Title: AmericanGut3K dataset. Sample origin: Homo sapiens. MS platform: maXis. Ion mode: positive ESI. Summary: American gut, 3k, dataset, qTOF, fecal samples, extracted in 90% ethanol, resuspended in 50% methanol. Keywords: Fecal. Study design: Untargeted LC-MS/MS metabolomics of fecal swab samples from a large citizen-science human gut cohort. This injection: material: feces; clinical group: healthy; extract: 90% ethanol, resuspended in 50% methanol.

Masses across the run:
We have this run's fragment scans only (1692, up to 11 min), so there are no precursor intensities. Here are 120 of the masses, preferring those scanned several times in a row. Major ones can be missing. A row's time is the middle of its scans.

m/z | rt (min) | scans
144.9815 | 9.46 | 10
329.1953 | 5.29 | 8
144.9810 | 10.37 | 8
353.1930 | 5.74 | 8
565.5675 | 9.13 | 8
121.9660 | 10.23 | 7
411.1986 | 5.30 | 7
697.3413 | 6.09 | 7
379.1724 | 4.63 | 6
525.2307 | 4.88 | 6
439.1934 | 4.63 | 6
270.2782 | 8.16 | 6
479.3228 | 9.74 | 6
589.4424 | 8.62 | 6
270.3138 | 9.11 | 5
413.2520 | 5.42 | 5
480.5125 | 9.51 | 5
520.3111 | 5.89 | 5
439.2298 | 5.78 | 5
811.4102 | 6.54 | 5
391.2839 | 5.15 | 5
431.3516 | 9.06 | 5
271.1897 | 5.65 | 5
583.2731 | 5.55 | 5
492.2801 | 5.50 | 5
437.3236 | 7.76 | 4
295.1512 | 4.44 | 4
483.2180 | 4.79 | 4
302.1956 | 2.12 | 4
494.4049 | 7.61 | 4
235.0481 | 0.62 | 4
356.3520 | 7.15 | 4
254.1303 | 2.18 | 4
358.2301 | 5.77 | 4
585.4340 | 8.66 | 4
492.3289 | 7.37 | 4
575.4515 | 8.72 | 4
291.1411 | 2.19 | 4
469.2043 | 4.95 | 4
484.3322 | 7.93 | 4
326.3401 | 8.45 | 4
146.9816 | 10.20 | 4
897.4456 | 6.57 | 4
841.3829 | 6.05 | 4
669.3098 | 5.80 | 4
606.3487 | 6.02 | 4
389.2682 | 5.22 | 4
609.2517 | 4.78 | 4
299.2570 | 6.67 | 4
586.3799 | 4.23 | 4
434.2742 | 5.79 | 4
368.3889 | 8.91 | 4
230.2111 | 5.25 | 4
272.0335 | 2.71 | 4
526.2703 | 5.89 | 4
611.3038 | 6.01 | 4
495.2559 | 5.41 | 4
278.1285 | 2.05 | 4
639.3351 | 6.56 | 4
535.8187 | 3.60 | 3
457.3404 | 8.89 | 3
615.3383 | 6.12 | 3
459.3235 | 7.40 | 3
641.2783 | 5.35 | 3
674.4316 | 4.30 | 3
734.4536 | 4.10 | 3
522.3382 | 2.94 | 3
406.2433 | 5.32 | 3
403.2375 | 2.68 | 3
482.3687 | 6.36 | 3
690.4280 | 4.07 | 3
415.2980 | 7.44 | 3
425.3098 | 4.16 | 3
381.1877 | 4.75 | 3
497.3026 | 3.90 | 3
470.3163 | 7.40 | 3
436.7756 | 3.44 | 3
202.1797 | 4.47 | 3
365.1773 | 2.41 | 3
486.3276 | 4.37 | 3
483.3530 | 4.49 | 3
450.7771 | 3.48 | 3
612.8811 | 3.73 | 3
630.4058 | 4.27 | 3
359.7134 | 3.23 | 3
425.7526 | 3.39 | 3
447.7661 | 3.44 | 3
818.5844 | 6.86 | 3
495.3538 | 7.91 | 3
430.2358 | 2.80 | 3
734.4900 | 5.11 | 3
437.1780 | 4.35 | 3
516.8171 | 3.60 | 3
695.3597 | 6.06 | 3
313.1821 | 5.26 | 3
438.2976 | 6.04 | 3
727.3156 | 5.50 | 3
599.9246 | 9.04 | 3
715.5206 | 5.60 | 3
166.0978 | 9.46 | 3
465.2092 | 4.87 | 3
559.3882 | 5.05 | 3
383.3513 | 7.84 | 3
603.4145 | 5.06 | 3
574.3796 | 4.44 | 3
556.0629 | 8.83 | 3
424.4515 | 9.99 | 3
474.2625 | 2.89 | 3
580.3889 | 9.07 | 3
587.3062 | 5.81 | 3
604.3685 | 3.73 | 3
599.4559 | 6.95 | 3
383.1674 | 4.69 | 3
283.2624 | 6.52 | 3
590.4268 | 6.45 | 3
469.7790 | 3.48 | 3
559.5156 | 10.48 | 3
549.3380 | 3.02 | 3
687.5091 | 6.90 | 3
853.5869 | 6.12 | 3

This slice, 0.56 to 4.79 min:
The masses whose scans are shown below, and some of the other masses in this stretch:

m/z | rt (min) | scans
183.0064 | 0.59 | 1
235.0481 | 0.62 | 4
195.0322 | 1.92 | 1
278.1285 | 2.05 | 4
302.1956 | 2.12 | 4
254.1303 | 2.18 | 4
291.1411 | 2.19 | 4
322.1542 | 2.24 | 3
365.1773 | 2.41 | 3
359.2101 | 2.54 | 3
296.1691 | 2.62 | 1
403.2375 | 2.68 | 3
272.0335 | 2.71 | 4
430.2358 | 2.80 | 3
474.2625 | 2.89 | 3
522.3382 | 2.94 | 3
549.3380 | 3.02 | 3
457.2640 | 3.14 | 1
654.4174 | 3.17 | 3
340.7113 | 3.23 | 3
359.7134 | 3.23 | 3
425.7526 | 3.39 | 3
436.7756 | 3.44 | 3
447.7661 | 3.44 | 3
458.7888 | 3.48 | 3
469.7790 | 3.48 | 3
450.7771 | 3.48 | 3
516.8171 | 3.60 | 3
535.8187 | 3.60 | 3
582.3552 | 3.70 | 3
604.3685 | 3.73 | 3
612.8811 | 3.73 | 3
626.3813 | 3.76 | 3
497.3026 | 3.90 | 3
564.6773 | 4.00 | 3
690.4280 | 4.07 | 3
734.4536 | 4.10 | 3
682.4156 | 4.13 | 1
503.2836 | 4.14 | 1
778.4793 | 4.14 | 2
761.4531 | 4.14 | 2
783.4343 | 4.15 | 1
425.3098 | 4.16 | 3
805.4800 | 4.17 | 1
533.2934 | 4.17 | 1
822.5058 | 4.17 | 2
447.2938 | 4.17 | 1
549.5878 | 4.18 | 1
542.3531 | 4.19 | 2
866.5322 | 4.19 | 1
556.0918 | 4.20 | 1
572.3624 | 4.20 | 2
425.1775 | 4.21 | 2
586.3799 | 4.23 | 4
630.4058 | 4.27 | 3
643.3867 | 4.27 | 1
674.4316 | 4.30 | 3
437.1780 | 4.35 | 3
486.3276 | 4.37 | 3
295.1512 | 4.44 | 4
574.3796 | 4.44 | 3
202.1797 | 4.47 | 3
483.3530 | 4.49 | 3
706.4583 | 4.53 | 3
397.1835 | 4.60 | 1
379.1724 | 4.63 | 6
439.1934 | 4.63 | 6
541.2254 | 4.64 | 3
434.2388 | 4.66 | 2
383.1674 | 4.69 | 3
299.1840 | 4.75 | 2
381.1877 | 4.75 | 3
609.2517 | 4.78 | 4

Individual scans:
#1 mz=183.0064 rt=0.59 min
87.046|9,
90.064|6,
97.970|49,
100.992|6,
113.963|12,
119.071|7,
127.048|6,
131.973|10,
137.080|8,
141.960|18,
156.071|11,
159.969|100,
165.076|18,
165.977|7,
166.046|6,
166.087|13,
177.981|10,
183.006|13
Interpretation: Reads as inorganic or metal-containing ion.

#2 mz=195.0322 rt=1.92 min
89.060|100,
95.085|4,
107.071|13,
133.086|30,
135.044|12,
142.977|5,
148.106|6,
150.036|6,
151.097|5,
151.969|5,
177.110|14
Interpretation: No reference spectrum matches. Ranked ion formulas (unconfirmed): C6H11O5S+ 0.13. Low-mass fragments fit 107.071 C4H11O3+, 89.060 C4H9O2+. Possible markers: 89.060 (polyethylene glycol unit).

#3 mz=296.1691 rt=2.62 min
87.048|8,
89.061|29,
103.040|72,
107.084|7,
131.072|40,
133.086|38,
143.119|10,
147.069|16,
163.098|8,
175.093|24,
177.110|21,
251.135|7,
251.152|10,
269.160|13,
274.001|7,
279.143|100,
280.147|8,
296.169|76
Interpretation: Ion formula C12H26NO7+; adduct and structure open.
Peak formulas, by exact mass: 103.040 C4H7O3+ (loss of C8H19NO4); 107.084 C8H11+; 269.160 C11H25O7+ (loss of HCN); 279.143 C12H23O7+ (loss of NH3); 296.169 C12H26NO7+ (precursor)

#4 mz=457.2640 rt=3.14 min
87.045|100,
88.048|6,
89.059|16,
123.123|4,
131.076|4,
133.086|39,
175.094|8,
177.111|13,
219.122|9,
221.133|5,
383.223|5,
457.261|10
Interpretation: Ion C20H41O11+, likely [M+H]+ of C20H40O11; structure open. Class: Organooxygen compounds.
Peak formulas, by exact mass: 87.045 C4H7O2+; 89.059 C4H9O2+; 219.122 C10H19O5+; 221.133 C17H17+; 457.261 C20H41O11+ (precursor)
Structure candidates for C20H40O11 [M+H]+, most likely first: 20% CC(=O)OCCOCCOCCOCCOCCOCCOCCOCCOCCO (in silico); 4% COC(=O)CCOCCOCCOCCOCCOCCOCCOCCOCCO; 76% other

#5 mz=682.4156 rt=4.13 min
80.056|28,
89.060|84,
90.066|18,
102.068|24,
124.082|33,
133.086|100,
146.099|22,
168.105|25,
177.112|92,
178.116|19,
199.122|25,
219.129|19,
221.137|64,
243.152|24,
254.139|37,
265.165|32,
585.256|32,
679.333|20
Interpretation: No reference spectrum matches. No formula scored well. Low-mass fragments fit 89.060 C4H9O2+. Possible markers: 89.060 (polyethylene glycol unit).

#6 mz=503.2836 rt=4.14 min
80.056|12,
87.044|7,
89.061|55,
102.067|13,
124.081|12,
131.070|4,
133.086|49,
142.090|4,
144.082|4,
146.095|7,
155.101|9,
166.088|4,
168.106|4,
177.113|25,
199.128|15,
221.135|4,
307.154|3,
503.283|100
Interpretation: Ion formula probably C23H44NaO10+. Another ion of the same compound would help confirm this.

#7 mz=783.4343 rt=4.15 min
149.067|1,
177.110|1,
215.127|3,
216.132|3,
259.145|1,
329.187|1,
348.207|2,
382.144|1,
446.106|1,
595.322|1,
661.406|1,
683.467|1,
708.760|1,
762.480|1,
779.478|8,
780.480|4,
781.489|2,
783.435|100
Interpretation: Ion formula C35H68NaO17+; adduct and structure open. Another ion of the same compound would help confirm this.

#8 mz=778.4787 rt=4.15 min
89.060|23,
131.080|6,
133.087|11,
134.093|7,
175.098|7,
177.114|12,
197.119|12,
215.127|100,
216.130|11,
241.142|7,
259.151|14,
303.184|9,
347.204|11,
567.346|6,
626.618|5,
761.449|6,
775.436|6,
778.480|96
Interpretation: Ion C35H72NO17+, likely [M+NH4]+ of C35H68O17; structure open. This scan alone may not settle the call.
Peak formulas, by exact mass: 89.060 C4H9O2+; 197.119 C14H15N+•; 215.127 C11H19O4+; 241.142 C13H21O4+; 347.204 C17H31O7+; 761.449 C35H69O17+ (loss of NH3); 778.480 C35H72NO17+ (precursor)
Structure candidates for C35H68O17 [M+NH4]+, most likely first: 19% O=C(O)CCCCCCCC(=O)OCCOCCOCCOCCOCCOCCOCCOCCOCCOCCOCCOCCOCCO (in silico); 81% other

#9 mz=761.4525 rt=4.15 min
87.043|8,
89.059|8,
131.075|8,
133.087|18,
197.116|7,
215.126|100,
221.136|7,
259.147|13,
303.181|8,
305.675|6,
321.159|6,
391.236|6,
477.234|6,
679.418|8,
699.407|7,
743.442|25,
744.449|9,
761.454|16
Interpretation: Appears at about the same time as scan 8, and the two masses fit one molecule, C35H68O17, as [M+NH4]+ there and [M+H]+ here. The ion is then C35H69O17+.
Peak formulas, by exact mass: 89.059 C4H9O2+; 197.116 C11H17O3+; 215.126 C11H19O4+; 259.147 C20H19+; 303.181 C15H27O6+; 743.442 C35H67O16+ (loss of H2O); 761.454 C35H69O17+ (precursor)
Structure candidates for C35H68O17 [M+H]+, most likely first: 15% O=C(O)CCCCCCCC(=O)OCCOCCOCCOCCOCCOCCOCCOCCOCCOCCOCCOCCOCCO (in silico); 85% other

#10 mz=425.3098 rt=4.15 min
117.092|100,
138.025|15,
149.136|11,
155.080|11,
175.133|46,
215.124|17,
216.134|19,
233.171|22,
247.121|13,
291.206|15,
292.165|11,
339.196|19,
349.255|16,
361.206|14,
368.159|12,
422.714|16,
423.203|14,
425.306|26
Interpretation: Ion formula probably C21H45O8+.

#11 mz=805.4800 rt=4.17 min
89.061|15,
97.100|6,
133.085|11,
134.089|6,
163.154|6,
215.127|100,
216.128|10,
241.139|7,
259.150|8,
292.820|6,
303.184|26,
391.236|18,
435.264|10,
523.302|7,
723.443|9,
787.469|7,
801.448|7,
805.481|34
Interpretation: Ion formula probably C37H73O18+. Another ion of the same compound would help confirm this.
Peak formulas, by exact mass: 215.127 C11H19O4+; 787.469 C37H71O17+ (loss of H2O); 805.481 C37H73O18+ (precursor)

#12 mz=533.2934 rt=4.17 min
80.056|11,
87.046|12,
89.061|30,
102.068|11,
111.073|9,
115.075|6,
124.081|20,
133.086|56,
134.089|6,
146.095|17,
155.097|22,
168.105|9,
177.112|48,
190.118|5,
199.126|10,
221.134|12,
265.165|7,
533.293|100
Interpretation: Ion formula probably C26H45O11+. This scan alone may not settle the call.

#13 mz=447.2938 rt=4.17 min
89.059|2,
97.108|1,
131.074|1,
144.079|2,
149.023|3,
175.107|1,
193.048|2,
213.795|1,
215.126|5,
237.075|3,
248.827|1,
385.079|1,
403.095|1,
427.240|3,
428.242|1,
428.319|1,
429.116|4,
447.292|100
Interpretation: Ion formula probably C21H44NaO8+. Another ion of the same compound would help confirm this.

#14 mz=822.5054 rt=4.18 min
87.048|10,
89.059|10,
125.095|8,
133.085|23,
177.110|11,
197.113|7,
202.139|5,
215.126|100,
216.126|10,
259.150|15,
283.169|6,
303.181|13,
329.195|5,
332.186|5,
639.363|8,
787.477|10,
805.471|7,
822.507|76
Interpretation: Ion C37H76NO18+, likely [M+NH4]+ of C37H72O18; structure open. This scan alone may not settle the call.
Peak formulas, by exact mass: 89.059 C4H9O2+; 125.095 C8H13O+; 215.126 C11H19O4+; 283.169 C19H23O2+; 303.181 C15H27O6+; 329.195 C17H29O6+; 332.186 C19H26NO4+; 822.507 C37H76NO18+ (precursor)
Structure candidates for C37H72O18 [M+NH4]+, most likely first: 14% O=C(O)CCCCCCCC(=O)OCCOCCOCCOCCOCCOCCOCCOCCOCCOCCOCCOCCOCCOCCO (in silico); 86% other

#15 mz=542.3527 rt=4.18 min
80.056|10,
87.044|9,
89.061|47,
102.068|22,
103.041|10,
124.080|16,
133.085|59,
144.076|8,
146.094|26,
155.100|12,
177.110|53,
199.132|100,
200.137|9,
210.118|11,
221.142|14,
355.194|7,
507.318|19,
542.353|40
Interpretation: Ion formula probably C25H52NO11+. This scan alone may not settle the call.
Peak formulas, by exact mass: 87.044 C4H7O2+; 199.132 C11H19O3+; 221.142 C13H19NO2+•; 355.194 C15H31O9+ (loss of C10H21NO2); 507.318 C25H47O10+ (loss of H2O + NH3); 542.353 C25H52NO11+ (precursor)

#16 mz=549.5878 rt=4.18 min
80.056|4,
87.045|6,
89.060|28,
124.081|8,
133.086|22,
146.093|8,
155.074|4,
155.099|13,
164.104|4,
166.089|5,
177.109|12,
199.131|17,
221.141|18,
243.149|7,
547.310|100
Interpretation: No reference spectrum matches. No formula scored well. Low-mass fragments fit 89.060 C4H9O2+, 87.045 C4H7O2+. Possible markers: 89.060 (polyethylene glycol unit).

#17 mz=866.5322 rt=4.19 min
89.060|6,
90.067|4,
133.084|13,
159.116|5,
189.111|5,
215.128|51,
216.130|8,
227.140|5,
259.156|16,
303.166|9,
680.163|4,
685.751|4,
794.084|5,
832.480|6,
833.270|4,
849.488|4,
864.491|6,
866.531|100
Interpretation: Ion formula C39H80NO19+; adduct and structure open. This scan alone may not settle the call.
Peak formulas, by exact mass: 89.060 C4H9O2+; 159.116 C12H15+; 189.111 C9H17O4+; 215.128 C11H19O4+; 259.156 C16H21NO2+•; 866.531 C39H80NO19+ (precursor)

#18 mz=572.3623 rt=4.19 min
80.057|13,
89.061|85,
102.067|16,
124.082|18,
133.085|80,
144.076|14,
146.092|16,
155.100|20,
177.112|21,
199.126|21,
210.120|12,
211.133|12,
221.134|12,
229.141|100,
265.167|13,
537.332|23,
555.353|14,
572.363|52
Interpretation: Ion formula probably C26H54NO12+. This scan alone may not settle the call.

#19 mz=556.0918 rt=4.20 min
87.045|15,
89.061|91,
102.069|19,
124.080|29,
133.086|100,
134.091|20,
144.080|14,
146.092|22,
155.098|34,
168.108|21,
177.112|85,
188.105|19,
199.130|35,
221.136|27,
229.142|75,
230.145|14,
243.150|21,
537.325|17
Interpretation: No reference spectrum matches. No formula scored well. Low-mass fragments fit 144.080 C10H10N+, 87.045 C4H7O2+.

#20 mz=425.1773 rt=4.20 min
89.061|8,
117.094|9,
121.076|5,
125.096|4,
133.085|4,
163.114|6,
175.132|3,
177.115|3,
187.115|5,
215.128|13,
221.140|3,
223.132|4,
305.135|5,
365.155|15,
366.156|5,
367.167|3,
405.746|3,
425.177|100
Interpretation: Ion formula probably C19H30NaO9+. Another ion of the same compound would help confirm this.

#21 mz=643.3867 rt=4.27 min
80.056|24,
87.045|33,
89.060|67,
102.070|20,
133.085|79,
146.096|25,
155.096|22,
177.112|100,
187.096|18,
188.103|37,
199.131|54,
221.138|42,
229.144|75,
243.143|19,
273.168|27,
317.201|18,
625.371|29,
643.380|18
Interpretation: Ion formula probably C30H59O14+. This scan alone may not settle the call.
Peak formulas, by exact mass: 89.060 C4H9O2+; 187.096 C9H15O4+; 199.131 C11H19O3+; 221.138 C10H21O5+; 229.144 C12H21O4+; 273.168 C14H25O5+

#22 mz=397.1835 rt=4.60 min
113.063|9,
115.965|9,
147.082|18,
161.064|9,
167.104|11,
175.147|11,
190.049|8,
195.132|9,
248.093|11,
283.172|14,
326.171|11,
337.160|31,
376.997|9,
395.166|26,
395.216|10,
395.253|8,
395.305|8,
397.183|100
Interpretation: Ion formula probably C18H30NaO8+.

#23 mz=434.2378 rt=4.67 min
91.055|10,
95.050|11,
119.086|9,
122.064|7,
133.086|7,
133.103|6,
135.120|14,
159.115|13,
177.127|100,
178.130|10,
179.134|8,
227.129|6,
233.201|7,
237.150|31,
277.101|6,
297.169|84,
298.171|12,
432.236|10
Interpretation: Ion formula C20H36NO9+; adduct and structure open. Class: Carboxylic acids and derivatives.
Peak formulas, by exact mass: 91.055 C7H7+; 119.086 C9H11+; 177.127 C12H17O+; 237.150 C17H19N+•; 297.169 C16H25O5+ (loss of C4H11NO4)

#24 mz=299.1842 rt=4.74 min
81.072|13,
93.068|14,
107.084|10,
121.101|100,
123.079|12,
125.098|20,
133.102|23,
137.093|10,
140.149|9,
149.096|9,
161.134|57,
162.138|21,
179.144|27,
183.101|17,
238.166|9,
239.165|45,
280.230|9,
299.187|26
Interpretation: Ion formula C16H27O5+; adduct and structure open.
Peak formulas, by exact mass: 121.101 C9H13+ (loss of C7H14O5); 149.096 C10H13O+ (loss of C6H14O4); 179.144 C12H19O+ (loss of C4H8O4); 183.101 C10H15O3+ (loss of C6H12O2); 239.165 C14H23O3+ (loss of C2H4O2); 299.187 C16H27O5+ (precursor)
Structure candidates for C16H26O5 [M+H]+, most likely first: 38% COC1OC(OC(C)=O)C23OCCC2C(C)CCC3C1C; 3% CC1(C)OC2CCC3(C)OC(=O)OCC3C2(C)CCC1O; 59% other

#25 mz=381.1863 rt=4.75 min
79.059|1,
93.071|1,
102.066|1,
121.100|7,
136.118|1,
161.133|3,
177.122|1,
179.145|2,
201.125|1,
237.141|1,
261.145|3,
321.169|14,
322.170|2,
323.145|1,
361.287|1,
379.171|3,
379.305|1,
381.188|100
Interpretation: Ion C18H30NaO7+, likely [M+Na]+ of C18H30O7; structure open. Class: Carboxylic acids and derivatives.
Peak formulas, by exact mass: 121.100 C9H13+; 161.133 C12H17+; 201.125 C12H18NaO+ (loss of C6H12O6); 261.145 C14H22NaO3+ (loss of C4H8O4); 321.169 C18H25O5+; 323.145 C15H24NaO6+ (loss of C3H6O); 381.188 C18H30NaO7+ (precursor)
Structure candidates for C18H30O7 [M+Na]+, most likely first: 18% 2-[6-(2,4-diacetyloxybutyl)-3-methyloxan-2-yl]ethyl acetate, CC(=O)OCCC(CC1CCC(C)C(CCOC(C)=O)O1)OC(C)=O; 82% other

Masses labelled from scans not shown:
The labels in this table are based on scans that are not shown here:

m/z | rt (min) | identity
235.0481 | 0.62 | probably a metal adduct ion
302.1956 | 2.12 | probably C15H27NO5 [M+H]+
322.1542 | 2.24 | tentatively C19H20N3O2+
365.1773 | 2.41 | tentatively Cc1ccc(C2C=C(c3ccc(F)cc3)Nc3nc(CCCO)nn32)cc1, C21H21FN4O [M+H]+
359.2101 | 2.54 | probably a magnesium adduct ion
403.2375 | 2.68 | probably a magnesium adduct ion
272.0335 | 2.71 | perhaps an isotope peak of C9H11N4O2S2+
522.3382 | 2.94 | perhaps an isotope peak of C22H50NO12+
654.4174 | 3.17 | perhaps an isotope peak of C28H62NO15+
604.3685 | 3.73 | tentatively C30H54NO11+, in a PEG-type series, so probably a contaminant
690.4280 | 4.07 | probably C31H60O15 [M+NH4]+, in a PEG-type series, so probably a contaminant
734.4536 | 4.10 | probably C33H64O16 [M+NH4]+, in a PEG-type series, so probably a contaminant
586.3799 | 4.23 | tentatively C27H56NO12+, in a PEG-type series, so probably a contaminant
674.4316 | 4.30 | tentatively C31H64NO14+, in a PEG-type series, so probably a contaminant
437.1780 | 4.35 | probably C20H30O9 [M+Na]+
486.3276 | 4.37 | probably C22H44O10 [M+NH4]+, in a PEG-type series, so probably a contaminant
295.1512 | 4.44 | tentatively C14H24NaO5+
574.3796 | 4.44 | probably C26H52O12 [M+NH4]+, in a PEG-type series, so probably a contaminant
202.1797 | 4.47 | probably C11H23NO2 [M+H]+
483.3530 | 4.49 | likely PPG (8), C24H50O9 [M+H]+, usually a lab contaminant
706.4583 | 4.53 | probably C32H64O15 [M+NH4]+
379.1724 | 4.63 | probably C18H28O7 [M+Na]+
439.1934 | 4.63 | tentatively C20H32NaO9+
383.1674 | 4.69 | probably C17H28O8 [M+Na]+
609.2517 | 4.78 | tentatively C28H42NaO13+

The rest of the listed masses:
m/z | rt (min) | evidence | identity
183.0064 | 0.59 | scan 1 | probably an inorganic or metal-containing ion
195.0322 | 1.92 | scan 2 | unlabelled
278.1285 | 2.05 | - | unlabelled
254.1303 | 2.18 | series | likely a PEG-type polymer or detergent, in a series with steps of C2H4O
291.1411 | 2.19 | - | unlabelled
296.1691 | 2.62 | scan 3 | C12H26NO7+
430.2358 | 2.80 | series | likely a PEG-type polymer or detergent, in a series with steps of C2H4O
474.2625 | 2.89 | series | likely a PEG-type polymer or detergent, in a series with steps of C2H4O
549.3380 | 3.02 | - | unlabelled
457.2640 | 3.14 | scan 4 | probably C20H40O11 [M+H]+, in a PEG-type series, so probably a contaminant
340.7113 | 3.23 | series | likely a PEG-type polymer or detergent, in a series with steps of C2H4O
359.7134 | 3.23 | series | likely a PEG-type polymer or detergent, in a series with steps of C2H4O
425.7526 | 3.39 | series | likely a PEG-type polymer or detergent, in a series with steps of C2H4O
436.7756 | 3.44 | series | likely a PEG-type polymer or detergent, in a series with steps of C2H4O
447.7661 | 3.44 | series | likely a PEG-type polymer or detergent, in a series with steps of C2H4O
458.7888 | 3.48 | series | likely a PEG-type polymer or detergent, in a series with steps of C2H4O
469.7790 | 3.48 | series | likely a PEG-type polymer or detergent, in a series with steps of C2H4O
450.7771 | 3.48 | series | likely a PEG-type polymer or detergent, in a series with steps of C2H4O
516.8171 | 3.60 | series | likely a PEG-type polymer or detergent, in a series with steps of C2H4O
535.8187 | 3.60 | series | likely a PEG-type polymer or detergent, in a series with steps of C2H4O
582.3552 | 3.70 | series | likely a PEG-type polymer or detergent, in a series with steps of C2H4O
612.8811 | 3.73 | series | likely a PEG-type polymer or detergent, in a series with steps of C2H4O
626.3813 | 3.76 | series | likely a PEG-type polymer or detergent, in a series with steps of C2H4O
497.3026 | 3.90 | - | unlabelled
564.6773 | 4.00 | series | likely a PEG-type polymer or detergent, in a series with steps of C2H4O
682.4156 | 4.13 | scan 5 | unlabelled
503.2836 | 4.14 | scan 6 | tentatively C23H44NaO10+
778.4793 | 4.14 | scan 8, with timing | probably [M+NH4]+ of the molecule that gives 761.4531 (C35H68O17), in a PEG-type series, so probably a contaminant
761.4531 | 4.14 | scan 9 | probably C35H68O17 [M+H]+, in a PEG-type series, so probably a contaminant
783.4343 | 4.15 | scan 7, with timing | probably [M+Na]+ of the molecule that gives 761.4531 (C35H68O17), in a PEG-type series, so probably a contaminant
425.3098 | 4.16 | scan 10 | tentatively C21H45O8+
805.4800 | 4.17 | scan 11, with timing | probably [M+H]+ of the molecule that gives 822.5058 (C37H72O18), in a PEG-type series, so probably a contaminant
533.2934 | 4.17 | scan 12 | tentatively C26H45O11+
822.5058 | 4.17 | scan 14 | probably C37H72O18 [M+NH4]+, in a PEG-type series, so probably a contaminant
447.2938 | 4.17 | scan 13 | tentatively C21H44NaO8+
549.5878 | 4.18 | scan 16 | unlabelled
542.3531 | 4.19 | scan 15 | tentatively C25H52NO11+, in a PEG-type series, so probably a contaminant
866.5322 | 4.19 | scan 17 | probably C39H80NO19+, in a PEG-type series, so probably a contaminant
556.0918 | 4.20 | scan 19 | unlabelled
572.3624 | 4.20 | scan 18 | tentatively C26H54NO12+
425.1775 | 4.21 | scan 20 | tentatively C19H30NaO9+
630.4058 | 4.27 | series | likely a PEG-type polymer or detergent, in a series with steps of C2H4O
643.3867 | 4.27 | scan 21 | tentatively C30H59O14+
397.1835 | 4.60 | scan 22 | tentatively C18H30NaO8+
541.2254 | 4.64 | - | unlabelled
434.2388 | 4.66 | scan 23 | C20H36NO9+
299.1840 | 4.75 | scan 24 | C16H27O5+
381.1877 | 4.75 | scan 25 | probably C18H30O7 [M+Na]+

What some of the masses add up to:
- At 4.14 min, 3 masses probably come from one molecule, C35H68O17, in a PEG-type series, so probably a contaminant: 761.4531 [M+H]+, 783.4343 [M+Na]+ and 778.4793 [M+NH4]+.
- At 4.17 min, 2 masses probably come from one molecule, C37H72O18, in a PEG-type series, so probably a contaminant: 822.5058 [M+NH4]+ and 805.4800 [M+H]+.